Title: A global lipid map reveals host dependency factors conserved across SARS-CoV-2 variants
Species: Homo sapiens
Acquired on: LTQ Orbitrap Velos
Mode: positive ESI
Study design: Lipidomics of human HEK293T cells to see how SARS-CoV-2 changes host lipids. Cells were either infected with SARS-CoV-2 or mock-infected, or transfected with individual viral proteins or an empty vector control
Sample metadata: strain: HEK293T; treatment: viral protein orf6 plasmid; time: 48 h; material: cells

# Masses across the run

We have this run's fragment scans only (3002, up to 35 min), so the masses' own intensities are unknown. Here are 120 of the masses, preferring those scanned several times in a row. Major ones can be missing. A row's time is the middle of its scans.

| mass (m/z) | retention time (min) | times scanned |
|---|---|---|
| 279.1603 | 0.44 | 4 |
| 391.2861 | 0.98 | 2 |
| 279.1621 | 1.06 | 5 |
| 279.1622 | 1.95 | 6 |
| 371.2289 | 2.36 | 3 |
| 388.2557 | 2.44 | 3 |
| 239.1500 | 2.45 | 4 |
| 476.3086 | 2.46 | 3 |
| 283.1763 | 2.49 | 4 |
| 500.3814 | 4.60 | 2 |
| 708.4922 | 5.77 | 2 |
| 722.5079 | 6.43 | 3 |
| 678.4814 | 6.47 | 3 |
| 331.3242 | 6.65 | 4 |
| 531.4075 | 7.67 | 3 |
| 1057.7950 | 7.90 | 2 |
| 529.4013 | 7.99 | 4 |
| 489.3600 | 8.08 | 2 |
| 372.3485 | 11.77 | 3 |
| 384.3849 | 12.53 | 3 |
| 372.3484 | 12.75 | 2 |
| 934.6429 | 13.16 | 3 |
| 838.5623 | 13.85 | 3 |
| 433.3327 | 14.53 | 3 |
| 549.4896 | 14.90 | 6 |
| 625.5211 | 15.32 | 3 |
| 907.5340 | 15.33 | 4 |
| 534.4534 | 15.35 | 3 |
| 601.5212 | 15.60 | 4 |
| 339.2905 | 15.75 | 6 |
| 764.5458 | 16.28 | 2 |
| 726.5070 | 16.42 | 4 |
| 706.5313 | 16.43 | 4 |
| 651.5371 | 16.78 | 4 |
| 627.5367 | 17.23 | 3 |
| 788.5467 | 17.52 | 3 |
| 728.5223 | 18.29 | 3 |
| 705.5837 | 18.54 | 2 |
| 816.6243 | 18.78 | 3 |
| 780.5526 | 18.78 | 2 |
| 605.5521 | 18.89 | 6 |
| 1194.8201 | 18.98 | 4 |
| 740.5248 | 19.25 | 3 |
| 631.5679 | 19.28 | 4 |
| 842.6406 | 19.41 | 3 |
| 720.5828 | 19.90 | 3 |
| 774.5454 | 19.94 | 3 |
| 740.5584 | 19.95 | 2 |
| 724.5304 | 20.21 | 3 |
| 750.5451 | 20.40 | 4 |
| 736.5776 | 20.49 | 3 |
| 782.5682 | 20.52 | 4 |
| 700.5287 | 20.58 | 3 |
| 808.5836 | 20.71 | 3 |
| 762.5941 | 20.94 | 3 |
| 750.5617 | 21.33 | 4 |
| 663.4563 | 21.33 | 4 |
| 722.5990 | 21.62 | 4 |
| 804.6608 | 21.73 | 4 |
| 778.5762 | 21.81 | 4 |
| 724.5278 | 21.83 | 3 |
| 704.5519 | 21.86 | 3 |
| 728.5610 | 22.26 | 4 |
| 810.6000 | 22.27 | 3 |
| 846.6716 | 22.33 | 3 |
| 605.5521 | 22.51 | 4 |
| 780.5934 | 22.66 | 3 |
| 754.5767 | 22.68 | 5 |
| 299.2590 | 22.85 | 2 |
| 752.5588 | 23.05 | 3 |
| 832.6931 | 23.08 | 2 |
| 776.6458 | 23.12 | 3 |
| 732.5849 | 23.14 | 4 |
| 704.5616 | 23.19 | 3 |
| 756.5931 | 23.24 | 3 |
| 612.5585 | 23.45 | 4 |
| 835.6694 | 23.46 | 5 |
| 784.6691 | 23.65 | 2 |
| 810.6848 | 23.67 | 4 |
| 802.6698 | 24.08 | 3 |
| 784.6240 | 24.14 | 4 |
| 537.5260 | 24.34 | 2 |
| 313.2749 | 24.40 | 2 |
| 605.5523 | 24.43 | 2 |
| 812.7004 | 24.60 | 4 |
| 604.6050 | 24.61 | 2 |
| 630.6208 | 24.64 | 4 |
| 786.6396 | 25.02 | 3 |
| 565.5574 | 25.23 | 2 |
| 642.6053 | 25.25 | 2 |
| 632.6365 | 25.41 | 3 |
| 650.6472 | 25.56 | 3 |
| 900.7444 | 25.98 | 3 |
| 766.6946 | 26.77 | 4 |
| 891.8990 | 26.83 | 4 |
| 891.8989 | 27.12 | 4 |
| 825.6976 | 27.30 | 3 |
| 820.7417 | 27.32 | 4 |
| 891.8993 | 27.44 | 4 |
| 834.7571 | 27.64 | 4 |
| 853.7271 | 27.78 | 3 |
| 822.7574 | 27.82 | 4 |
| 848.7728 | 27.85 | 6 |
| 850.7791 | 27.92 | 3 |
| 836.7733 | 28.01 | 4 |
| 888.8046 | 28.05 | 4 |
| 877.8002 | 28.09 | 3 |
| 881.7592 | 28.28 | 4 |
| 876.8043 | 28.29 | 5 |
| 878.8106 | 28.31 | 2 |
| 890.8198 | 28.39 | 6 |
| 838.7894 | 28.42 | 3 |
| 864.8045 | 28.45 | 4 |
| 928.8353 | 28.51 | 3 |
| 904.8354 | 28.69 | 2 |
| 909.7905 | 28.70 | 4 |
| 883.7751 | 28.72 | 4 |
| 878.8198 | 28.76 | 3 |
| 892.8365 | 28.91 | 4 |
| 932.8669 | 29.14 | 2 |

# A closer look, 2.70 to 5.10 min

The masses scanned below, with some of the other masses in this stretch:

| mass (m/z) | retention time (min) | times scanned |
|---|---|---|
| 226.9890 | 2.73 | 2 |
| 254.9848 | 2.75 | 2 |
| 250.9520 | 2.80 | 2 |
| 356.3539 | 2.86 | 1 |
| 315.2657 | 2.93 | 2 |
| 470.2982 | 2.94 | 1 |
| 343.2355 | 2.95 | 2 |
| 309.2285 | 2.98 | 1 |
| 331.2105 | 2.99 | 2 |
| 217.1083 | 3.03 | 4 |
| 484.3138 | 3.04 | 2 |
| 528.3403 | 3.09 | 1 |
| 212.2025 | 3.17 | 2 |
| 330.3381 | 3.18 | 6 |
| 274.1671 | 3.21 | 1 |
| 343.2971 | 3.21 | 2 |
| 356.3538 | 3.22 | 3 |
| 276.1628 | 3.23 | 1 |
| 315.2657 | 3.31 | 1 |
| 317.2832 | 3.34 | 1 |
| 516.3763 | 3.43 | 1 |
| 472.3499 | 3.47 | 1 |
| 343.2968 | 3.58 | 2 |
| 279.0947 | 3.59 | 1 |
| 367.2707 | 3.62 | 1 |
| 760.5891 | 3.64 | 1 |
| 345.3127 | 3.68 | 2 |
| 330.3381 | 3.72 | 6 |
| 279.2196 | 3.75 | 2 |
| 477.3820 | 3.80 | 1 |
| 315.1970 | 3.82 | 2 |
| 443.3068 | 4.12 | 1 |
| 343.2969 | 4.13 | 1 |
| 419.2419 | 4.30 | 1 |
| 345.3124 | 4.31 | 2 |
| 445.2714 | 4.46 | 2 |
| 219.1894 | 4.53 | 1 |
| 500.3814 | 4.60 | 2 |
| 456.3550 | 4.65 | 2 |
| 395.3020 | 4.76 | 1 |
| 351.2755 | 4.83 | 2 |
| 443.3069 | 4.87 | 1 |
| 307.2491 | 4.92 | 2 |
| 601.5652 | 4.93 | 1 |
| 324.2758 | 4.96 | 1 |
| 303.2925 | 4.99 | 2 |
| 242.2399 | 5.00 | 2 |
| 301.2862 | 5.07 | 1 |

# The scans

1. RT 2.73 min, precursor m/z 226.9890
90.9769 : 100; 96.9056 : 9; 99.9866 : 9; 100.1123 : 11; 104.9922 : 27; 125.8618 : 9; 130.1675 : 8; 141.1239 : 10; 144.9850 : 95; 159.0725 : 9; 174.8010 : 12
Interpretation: Likely inorganic or metal-containing ion.

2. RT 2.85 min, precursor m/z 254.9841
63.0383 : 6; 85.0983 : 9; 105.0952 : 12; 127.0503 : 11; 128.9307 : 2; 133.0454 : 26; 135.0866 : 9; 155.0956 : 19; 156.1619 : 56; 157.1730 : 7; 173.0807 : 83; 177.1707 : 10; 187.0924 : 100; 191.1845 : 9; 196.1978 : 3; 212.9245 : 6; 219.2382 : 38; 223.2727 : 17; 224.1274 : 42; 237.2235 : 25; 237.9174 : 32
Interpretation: Probably not a sample metabolite as such: salt cluster ion, C5H7O6Na4+. This scan alone may not settle the call.

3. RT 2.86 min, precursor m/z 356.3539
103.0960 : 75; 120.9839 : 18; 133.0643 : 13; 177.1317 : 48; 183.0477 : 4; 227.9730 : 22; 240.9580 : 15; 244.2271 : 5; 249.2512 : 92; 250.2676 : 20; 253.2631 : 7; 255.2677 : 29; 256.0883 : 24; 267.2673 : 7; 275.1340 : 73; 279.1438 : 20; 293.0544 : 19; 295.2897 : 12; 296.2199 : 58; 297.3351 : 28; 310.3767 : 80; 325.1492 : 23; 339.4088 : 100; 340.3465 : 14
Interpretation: Ion formula probably C22H46NO2+. This scan alone may not settle the call. Much of the strong signal is not assigned to this ion.

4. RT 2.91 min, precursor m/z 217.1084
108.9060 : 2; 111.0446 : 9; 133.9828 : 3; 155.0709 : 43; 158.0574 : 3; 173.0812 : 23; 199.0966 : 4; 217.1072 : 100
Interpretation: Ion formula probably C10H17O5+. This scan alone may not settle the call.
Peak formulas, by exact mass: m/z 111.0446 C6H7O2+ | m/z 155.0709 C8H11O3+ loss of C2H6O2 | m/z 173.0812 C8H13O4+ loss of C2H4O | m/z 199.0966 C10H15O4+ loss of H2O | m/z 217.1072 precursor
Structure candidates, most likely first: Lactone G (AA-DEG), O=C1CCCCC(=O)OCCOCCO1 as [M+H]+ 42% | bis(2-hydroxyethyl) hexanedioate, O=C(CCCCC(=O)OCCO)OCCO as [M+H-H2O]+ 5% | 6-[2-(2-hydroxyethoxy)ethoxy]-6-oxohexanoic acid, O=C(O)CCCCC(=O)OCCOCCO as [M+H-H2O]+ 4% | none of these 49%

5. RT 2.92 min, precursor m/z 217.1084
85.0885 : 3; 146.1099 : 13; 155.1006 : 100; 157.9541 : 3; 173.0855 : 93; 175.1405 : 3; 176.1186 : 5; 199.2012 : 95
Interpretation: Ion formula probably C10H17O5+. This scan alone may not settle the call. Much of the strong signal is not assigned to this ion.

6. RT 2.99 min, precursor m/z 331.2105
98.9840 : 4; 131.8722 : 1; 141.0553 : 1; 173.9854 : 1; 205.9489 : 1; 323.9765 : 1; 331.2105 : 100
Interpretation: Tentatively PPG (5), CC(O)COC(C)COC(C)COC(C)COC(C)CO (C15H32O6, [M+Na]+). This ion alone may not settle the call.
Peak formulas, by exact mass: m/z 141.0553 C7H9O3+ | m/z 331.2105 precursor

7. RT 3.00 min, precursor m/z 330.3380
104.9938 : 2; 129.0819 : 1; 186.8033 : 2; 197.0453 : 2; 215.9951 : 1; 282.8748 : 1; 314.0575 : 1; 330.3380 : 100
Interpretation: Ion formula probably C20H44NO2+.

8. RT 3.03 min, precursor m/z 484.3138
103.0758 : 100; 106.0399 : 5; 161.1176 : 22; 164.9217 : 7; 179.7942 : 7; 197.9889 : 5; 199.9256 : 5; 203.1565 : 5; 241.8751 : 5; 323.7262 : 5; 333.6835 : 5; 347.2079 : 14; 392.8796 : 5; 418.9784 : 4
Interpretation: By mass alone: 161.1176 C8H17O3+, 103.0758 C5H11O2+. Tentative formulas, best first: C22H46NO10+ 0.11.

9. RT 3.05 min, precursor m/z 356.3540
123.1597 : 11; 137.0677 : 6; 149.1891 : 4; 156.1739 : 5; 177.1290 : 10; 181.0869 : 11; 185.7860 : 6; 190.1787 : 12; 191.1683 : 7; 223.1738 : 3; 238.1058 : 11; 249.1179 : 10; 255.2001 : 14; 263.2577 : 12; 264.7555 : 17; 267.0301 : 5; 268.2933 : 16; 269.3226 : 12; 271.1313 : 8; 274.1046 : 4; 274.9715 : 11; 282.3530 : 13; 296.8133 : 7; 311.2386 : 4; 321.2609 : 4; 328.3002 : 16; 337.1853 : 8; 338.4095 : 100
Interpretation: Ion formula probably C22H46NO2+. Much of the strong signal is not assigned to this ion.

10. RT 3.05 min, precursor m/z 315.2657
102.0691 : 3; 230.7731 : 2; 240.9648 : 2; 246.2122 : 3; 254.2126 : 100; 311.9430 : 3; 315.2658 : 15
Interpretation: Tentative formulas, best first: C17H35N2O3+ 0.27.

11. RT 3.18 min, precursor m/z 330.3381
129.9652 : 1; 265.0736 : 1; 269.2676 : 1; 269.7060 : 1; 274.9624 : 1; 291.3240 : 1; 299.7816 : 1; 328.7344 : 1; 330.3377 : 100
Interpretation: Ion formula probably C20H44NO2+.

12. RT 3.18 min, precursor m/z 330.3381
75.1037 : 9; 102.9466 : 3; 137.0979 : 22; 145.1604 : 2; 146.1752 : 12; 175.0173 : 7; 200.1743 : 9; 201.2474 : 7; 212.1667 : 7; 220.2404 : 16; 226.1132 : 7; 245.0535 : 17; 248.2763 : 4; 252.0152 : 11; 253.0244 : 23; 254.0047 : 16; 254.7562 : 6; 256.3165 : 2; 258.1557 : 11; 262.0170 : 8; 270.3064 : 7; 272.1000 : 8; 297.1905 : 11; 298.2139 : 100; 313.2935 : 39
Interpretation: Ion formula probably C20H44NO2+. Much of the strong signal is not assigned to this ion.

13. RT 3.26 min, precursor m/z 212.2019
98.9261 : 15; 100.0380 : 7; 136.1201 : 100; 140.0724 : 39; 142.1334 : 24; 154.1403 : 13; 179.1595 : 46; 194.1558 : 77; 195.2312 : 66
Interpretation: Ion formula probably C13H26NO+. This scan alone may not settle the call. Much of the strong signal is not assigned to this ion.

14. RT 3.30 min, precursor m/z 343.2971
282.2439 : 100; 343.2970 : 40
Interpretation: Ion formula probably C19H39N2O3+.
Peak formulas, by exact mass: m/z 282.2439 C17H32NO2+ loss of C2H7NO | m/z 343.2970 precursor

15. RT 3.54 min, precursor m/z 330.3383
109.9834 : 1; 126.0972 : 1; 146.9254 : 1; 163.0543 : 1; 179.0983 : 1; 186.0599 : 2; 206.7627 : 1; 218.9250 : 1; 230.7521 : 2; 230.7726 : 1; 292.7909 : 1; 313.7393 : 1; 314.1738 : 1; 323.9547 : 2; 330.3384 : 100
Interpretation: Ion formula probably C20H44NO2+. This scan alone may not settle the call.

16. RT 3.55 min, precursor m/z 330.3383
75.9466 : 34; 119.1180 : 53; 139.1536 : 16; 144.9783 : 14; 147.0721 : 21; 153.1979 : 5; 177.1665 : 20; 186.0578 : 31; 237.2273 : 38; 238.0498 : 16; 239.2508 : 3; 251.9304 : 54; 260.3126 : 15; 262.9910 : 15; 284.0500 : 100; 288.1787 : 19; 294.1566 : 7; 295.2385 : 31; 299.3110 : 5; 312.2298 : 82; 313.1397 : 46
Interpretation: Ion formula probably C20H44NO2+. This scan alone may not settle the call. Much of the strong signal is not assigned to this ion.

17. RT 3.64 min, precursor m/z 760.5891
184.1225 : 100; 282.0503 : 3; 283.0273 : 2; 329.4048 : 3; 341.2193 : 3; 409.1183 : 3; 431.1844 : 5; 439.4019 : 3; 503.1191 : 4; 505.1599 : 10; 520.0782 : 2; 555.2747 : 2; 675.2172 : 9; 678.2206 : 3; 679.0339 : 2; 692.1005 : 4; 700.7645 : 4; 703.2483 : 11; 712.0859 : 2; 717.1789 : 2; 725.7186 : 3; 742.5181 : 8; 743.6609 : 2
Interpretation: Ion formula probably C42H83NO8P+. This scan alone may not settle the call. Much of the strong signal is not assigned to this ion.

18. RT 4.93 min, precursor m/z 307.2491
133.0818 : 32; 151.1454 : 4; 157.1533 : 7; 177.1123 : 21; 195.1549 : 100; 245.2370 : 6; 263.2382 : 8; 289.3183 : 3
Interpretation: Ion formula probably C16H35O5+. This scan alone may not settle the call. Much of the strong signal is not assigned to this ion.

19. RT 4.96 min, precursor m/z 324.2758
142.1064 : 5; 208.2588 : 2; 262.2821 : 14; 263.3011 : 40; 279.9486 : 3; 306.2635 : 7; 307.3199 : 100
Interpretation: Ion formula probably C16H38NO5+. This ion alone may not settle the call. Much of the strong signal is not assigned to this ion.

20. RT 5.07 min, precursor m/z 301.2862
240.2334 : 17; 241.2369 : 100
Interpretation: Ion formula C17H37N2O2+; adduct and structure open. This scan alone may not settle the call. Much of the strong signal is not assigned to this ion.

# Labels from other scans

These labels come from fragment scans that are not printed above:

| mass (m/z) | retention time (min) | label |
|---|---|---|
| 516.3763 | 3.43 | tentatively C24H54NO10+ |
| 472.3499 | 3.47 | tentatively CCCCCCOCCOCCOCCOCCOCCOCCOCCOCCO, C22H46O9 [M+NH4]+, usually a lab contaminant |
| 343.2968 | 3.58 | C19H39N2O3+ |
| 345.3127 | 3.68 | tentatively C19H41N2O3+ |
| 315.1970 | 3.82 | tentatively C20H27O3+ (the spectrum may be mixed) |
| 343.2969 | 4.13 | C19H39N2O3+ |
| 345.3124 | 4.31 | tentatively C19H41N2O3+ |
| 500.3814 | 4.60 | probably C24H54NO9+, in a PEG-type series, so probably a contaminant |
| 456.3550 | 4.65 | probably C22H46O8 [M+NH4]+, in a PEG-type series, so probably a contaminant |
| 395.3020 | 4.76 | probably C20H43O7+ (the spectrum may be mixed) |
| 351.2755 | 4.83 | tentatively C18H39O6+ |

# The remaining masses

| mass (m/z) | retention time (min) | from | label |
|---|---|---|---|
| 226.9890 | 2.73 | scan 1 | probably an inorganic or metal-containing ion |
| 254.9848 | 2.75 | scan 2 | probably a salt cluster ion |
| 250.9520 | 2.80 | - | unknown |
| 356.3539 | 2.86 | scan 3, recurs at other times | tentatively C22H46NO2+ (the spectrum may be mixed) (perhaps background, or a peak's tail) |
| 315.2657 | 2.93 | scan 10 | unknown |
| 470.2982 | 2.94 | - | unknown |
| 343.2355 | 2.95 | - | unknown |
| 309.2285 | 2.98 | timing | probably [M+H]+ of the molecule that gives 331.2105 (tentatively PPG (5)), usually a lab contaminant |
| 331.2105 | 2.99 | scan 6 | tentatively PPG (5), C15H32O6 [M+Na]+, usually a lab contaminant |
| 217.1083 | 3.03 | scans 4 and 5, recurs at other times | tentatively C10H17O5+ (perhaps background, or a peak's tail) |
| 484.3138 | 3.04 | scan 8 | unknown |
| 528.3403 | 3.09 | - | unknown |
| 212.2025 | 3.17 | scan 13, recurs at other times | tentatively C13H26NO+ (the spectrum may be mixed) (perhaps background, or a peak's tail) |
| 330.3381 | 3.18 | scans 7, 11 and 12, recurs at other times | tentatively C20H44NO2+ (perhaps background, or a peak's tail) |
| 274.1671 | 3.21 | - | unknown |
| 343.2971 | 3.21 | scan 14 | tentatively C19H39N2O3+ |
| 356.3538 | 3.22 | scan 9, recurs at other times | tentatively C22H46NO2+ (the spectrum may be mixed) (perhaps background, or a peak's tail) |
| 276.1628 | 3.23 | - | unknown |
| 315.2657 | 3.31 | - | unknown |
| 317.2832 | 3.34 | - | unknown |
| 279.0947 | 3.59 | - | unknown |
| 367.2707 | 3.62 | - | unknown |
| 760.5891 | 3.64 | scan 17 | tentatively C42H83NO8P+ (the spectrum may be mixed) |
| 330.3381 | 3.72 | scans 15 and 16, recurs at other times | tentatively C20H44NO2+ (perhaps background, or a peak's tail) |
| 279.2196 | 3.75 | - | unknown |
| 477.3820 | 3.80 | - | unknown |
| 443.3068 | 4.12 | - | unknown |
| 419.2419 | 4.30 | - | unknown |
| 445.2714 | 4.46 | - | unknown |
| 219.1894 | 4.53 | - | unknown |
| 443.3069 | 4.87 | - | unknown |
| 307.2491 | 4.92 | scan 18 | tentatively C16H35O5+ (the spectrum may be mixed) |
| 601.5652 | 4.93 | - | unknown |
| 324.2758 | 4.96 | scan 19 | tentatively C16H38NO5+ (the spectrum may be mixed) |
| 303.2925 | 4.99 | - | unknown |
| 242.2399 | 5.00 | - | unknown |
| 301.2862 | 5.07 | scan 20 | probably C17H37N2O2+ (the spectrum may be mixed) |

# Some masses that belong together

- At 2.99 min, 2 masses probably come from one molecule, tentatively PPG (5) (C15H32O6), usually a lab contaminant: 331.2105 [M+Na]+ and 309.2285 [M+H]+.